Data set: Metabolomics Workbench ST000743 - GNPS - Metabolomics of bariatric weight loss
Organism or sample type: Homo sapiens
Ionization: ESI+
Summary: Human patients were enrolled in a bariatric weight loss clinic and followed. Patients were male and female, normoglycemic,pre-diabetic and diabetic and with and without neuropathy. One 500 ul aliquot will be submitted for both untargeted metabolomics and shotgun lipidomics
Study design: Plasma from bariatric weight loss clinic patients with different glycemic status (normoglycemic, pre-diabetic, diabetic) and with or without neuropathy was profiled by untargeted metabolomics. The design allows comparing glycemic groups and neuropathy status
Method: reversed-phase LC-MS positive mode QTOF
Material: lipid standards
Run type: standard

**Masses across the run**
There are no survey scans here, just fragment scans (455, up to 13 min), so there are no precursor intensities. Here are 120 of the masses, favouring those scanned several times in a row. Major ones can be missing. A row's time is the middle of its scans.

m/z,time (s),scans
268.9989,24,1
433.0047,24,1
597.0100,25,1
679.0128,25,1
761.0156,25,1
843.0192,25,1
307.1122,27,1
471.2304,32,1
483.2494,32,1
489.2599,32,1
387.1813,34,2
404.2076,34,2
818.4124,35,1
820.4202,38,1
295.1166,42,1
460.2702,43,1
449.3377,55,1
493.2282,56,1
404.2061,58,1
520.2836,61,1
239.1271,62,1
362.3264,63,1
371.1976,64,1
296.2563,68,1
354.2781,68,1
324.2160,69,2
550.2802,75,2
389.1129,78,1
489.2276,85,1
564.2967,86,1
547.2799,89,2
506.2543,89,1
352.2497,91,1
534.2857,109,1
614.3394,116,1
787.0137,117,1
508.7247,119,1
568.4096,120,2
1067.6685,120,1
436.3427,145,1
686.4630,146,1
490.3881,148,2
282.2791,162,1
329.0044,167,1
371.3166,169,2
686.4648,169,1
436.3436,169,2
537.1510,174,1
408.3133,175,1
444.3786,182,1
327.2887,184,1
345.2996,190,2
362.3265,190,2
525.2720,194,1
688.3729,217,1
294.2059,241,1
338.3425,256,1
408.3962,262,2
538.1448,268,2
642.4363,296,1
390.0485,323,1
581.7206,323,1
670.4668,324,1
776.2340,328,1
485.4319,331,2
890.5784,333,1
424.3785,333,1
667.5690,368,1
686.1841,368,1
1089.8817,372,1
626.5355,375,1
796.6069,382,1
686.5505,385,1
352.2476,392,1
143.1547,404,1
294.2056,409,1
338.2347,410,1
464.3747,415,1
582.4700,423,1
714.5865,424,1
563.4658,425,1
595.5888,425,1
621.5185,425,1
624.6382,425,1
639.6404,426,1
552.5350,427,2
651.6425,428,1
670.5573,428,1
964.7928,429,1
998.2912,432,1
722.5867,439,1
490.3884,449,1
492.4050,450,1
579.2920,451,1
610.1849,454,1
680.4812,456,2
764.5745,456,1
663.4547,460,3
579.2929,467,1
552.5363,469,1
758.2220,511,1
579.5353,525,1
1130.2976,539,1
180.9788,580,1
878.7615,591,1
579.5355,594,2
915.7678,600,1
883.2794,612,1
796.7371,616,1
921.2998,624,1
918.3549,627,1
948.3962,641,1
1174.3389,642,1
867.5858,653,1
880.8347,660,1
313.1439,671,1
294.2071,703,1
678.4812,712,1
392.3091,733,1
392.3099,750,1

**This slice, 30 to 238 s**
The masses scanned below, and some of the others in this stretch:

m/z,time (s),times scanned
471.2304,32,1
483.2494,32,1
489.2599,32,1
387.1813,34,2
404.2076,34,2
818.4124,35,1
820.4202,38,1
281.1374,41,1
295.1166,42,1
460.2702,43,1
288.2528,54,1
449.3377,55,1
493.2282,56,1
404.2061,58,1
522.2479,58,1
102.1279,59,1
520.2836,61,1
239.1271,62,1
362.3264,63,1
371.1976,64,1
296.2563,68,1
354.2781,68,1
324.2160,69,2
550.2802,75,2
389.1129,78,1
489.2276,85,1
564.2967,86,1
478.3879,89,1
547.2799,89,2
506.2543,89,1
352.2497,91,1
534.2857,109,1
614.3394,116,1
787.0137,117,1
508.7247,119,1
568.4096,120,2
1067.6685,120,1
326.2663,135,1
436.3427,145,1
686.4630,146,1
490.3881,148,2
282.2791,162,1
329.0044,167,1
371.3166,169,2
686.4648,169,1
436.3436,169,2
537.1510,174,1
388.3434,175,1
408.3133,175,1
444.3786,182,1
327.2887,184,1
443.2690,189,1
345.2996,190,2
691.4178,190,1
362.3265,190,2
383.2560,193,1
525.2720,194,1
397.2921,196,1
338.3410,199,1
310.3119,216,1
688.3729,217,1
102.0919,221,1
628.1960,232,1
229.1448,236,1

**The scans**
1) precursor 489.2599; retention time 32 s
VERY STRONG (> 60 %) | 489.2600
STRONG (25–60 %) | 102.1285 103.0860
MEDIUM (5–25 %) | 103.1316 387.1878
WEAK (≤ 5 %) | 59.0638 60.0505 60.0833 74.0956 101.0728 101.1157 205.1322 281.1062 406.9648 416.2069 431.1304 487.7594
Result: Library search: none. No formula scored well. Small ions: 103.0860 C4H11N2O+, 102.1285 C6H16N+.

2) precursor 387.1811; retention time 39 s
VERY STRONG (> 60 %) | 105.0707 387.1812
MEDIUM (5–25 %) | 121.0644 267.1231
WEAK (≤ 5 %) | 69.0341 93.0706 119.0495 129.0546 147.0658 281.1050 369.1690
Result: Likely formula C22H26O6 ([M+H]+, ion C22H27O6+). Confidence 0.90.
Possible structures for C22H26O6 [M+H]+ (probability):
Cc1ccc(C2OC3COC(c4ccc(C)cc4)OC3C(C(O)CO)O2)cc1, p=0.51
Cc1ccc(C2OCC(C3OC(c4ccc(C)cc4)OC3C(O)CO)O2)cc1, p=0.05
Cc1ccc(C2OCC(C(O)C(O)C3COC(c4ccc(C)cc4)O3)O2)cc1, p=0.04
other, p=0.40
Peak assignments:
105.0707 = C8H9+
121.0644 = C8H9O+
147.0658 = C6H11O4+
267.1231 = C14H19O5+ loss of C8H8O
369.1690 = C22H25O5+ loss of H2O
387.1812 = precursor

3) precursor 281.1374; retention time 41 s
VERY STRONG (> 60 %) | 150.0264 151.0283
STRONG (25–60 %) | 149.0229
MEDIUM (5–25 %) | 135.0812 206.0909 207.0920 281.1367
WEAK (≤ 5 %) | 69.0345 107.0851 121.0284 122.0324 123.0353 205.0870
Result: Ion formula C15H21O5+; adduct and structure open. This scan alone may not settle the call. Some main peaks are unassigned, so the spectrum may be mixed.

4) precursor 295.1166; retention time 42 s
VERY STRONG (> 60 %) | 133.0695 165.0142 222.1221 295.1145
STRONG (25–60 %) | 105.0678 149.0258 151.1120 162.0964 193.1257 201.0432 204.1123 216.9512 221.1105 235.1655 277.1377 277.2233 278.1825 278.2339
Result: Best ion formula, uncertain: C15H19O6+. This scan alone may not settle the call. Some main peaks are unassigned, so the spectrum may be mixed.

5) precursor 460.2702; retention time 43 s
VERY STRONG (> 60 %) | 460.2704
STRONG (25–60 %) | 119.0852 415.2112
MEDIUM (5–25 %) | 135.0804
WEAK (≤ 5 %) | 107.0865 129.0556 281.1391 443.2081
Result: Best ion formula, uncertain: C26H38NO6+. Confidence 0.59.
Peak assignments:
119.0852 = C9H11+
135.0804 = C9H11O+
281.1391 = C15H21O5+ loss of C11H17NO
415.2112 = C24H31O6+ loss of C2H7N
460.2704 = precursor

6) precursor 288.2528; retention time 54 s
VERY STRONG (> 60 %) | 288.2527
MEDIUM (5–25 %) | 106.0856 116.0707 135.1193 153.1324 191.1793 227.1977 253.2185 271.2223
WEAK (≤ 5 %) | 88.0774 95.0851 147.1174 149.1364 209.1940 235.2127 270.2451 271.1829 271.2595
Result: Best ion formula, uncertain: C16H34NO3+. This scan alone may not settle the call.

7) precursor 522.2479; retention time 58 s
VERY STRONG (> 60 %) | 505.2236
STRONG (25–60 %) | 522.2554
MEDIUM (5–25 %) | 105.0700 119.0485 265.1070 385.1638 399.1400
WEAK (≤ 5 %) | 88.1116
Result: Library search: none. Candidate ion formulas, none certain: C28H35F3NO5+ 0.22. Precursor loses NH3 to 505.2236. Small ions: 105.0700 C8H9+.

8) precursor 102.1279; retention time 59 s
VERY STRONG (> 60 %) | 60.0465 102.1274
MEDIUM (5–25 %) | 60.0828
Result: Best ion formula, uncertain: C6H16N+.

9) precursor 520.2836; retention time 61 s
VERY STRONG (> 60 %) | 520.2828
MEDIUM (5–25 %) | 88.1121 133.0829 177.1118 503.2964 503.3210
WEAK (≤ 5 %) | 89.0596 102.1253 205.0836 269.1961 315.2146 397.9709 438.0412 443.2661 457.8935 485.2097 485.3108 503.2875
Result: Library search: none. No formula scored well. Small ions: 89.0596 C4H9O2+, 88.1121 C5H14N+.

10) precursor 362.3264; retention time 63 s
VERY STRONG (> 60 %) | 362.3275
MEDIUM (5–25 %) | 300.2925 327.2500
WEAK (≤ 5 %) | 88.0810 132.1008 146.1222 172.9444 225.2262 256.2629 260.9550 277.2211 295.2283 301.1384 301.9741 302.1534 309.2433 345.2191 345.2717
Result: Best ion formula, uncertain: C20H44NO4+.

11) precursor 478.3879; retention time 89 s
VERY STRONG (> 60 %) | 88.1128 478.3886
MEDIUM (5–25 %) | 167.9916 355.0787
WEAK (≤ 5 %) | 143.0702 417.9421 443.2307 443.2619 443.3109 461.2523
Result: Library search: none. Candidate ion formulas, none certain: C29H52NO4+ 0.11. Small ions: 88.1128 C5H14N+.

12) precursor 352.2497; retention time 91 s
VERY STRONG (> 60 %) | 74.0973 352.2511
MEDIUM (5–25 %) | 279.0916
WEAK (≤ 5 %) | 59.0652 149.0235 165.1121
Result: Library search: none. Candidate ion formulas, none certain: C20H34NO4+ 0.59. Small ions: 74.0973 C4H12N+.

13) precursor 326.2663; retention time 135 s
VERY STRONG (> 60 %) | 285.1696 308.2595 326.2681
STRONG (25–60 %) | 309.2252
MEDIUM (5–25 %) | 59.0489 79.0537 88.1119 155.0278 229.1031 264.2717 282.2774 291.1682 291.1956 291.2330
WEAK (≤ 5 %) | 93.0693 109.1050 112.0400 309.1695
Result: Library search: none. No formula scored well. Small ions: 112.0400 C5H6NO2+, 88.1119 C5H14N+, 59.0489 C3H7O+.

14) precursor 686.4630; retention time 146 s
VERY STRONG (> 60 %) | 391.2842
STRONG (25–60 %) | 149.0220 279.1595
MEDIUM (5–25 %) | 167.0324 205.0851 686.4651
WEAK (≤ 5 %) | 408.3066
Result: Best ion formula, uncertain: C40H64NO8+. Another ion of the same compound would help confirm this. Confidence 0.65.
Peak assignments:
149.0220 = C8H5O3+
167.0324 = C8H7O4+
205.0851 = C12H13O3+
279.1595 = C16H23O4+
391.2842 = C24H39O4+
686.4651 = precursor

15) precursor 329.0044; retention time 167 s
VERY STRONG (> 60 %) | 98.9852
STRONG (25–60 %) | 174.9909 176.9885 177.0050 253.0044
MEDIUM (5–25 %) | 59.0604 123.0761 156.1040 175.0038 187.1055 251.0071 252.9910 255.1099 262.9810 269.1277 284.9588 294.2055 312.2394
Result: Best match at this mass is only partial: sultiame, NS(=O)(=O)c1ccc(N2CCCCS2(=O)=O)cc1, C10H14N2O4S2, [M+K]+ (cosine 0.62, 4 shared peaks). No formula scored well. Small ions: 59.0604 C2H7N2+.

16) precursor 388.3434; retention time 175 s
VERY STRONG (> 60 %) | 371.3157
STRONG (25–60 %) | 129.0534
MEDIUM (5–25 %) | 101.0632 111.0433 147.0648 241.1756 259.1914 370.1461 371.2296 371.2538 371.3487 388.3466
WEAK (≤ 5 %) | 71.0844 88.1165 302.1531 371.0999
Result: Likely Di(2-ethylhexyl) adipate, CCCCC(CC)COC(=O)CCCCC(=O)OCC(CC)CCCC (C22H42O4, [M+NH4]+). Confidence 0.83.
Possible structures for C22H42O4 [M+NH4]+ (probability):
Di(2-ethylhexyl) adipate, CCCCC(CC)COC(=O)CCCCC(=O)OCC(CC)CCCC, p=0.83
Dioctyl adipate, CCCCCCCCOC(=O)CCCCC(=O)OCCCCCCCC, p=0.07
other, p=0.10
Peak assignments:
111.0433 = C6H7O2+
129.0534 = C6H9O3+
147.0648 = C6H11O4+
259.1914 = C14H27O4+ (piece *OC(=O)CCCCC(=O)OCC(CC)CCCC)
371.3157 = C22H43O4+ loss of NH3
388.3466 = precursor

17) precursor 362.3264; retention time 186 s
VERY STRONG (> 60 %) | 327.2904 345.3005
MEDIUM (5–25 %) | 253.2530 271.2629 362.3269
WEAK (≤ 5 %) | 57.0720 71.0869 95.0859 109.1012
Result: Likely the lipid MG 17:0 (C20H40O4, [M+NH4]+). Confidence 0.83.
Peak assignments:
253.2530 = C17H33O+
271.2629 = C17H35O2+ loss of C3H9NO2
327.2904 = C20H39O3+ loss of H2O + NH3
345.3005 = C20H41O4+ loss of NH3
362.3269 = precursor

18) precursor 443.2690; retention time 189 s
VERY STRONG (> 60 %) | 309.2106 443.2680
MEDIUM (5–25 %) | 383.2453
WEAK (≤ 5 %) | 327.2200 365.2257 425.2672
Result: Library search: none. Candidate ion formulas, none certain: C21H39N4O4S+ 0.08. Precursor loses C2H4O2 to 383.2453.

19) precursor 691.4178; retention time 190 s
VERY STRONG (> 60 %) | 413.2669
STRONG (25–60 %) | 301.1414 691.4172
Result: Best ion formula, uncertain: C40H60NaO8+. This scan alone may not settle the call. Confidence 0.73.

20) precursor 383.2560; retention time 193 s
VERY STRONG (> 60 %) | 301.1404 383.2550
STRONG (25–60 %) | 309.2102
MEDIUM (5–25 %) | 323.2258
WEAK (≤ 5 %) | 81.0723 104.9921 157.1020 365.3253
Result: Comes out with scan 17, and the two masses fit one molecule, C20H40O4, as [M+NH4]+ there and [M+K]+ here. That would make the ion C20H40KO4+.

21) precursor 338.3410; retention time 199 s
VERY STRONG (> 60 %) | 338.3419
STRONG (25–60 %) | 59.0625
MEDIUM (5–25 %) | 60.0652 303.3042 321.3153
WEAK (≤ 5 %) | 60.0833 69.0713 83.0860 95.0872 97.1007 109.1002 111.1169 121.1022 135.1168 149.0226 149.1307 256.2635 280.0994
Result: Ion formula C22H44NO+; adduct and structure open.

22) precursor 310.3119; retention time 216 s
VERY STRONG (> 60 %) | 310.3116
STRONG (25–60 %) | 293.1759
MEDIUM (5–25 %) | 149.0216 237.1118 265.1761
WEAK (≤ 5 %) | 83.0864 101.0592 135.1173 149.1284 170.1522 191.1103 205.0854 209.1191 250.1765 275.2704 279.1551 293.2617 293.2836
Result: Best ion formula, uncertain: C20H40NO+. This scan alone may not settle the call.

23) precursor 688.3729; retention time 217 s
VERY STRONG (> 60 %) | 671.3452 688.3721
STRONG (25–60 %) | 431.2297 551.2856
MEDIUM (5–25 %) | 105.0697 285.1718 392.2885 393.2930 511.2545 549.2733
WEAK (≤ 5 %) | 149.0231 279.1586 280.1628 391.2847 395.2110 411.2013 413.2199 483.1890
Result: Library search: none. Candidate ion formulas, none certain: C43H50N3O5+ 0.16. Precursor loses NH3 to 671.3452. Small ions: 105.0697 C8H9+.

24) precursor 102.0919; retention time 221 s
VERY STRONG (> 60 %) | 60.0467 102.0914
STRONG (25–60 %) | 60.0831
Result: Best ion formula, uncertain: C5H12NO+.

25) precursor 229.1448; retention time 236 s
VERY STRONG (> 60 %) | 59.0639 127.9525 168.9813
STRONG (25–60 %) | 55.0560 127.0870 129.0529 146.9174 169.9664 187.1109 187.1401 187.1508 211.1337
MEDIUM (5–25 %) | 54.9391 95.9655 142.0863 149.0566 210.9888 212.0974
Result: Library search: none. No formula scored well. Precursor loses H2O to 211.1337.

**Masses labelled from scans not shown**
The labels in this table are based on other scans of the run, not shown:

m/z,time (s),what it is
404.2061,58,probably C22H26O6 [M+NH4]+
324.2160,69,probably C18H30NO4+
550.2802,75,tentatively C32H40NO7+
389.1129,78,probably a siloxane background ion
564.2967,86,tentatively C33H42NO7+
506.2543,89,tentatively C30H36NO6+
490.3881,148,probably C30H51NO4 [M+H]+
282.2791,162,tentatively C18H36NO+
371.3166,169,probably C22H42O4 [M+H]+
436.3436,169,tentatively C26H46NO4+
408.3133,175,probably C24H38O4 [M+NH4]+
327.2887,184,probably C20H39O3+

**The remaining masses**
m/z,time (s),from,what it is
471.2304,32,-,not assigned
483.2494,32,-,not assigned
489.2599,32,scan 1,not assigned
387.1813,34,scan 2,probably C22H26O6 [M+H]+
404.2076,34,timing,probably [M+NH4]+ of the molecule that gives 387.1813 (C22H26O6)
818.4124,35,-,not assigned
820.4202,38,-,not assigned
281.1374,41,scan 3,probably C15H21O5+ (the spectrum may be mixed)
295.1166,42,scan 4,tentatively C15H19O6+ (the spectrum may be mixed)
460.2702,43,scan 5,tentatively C26H38NO6+
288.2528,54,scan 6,tentatively C16H34NO3+
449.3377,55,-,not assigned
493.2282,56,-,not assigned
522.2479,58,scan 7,not assigned
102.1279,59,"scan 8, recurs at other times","tentatively C6H16N+ (perhaps background, or a peak's tail)"
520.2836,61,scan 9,not assigned
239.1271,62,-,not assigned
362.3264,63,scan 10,tentatively C20H44NO4+
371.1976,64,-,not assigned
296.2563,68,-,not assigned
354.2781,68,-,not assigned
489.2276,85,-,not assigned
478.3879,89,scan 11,not assigned
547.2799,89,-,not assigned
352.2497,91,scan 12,not assigned
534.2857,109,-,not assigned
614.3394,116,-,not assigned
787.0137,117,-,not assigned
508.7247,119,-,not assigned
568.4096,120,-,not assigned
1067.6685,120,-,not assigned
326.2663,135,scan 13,not assigned
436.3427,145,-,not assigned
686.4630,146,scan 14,tentatively C40H64NO8+
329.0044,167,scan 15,not assigned
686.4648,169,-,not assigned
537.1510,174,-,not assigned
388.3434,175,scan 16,"likely Di(2-ethylhexyl) adipate, C22H42O4 [M+NH4]+, usually a lab contaminant"
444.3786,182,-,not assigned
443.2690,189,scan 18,not assigned
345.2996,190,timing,probably [M+H]+ of the molecule that gives 362.3265 (likely MG 17:0)
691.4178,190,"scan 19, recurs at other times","tentatively C40H60NaO8+ (perhaps background, or a peak's tail)"
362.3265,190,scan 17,"likely MG 17:0, C20H40O4 [M+NH4]+"
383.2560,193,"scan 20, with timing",probably [M+K]+ of the molecule that gives 362.3265 (likely MG 17:0)
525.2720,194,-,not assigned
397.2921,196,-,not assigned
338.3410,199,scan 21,probably C22H44NO+
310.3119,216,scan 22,tentatively C20H40NO+
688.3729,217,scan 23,not assigned
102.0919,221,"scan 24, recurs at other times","tentatively C5H12NO+ (perhaps background, or a peak's tail)"
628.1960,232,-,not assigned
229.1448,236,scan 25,not assigned

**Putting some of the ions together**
- At 34 s, 2 masses probably come from one molecule, C22H26O6: 387.1813 [M+H]+ and 404.2076 [M+NH4]+.
- At 190 s, 3 masses probably come from one molecule, likely MG 17:0 (C20H40O4): 362.3265 [M+NH4]+, 345.2996 [M+H]+ and 383.2560 [M+K]+.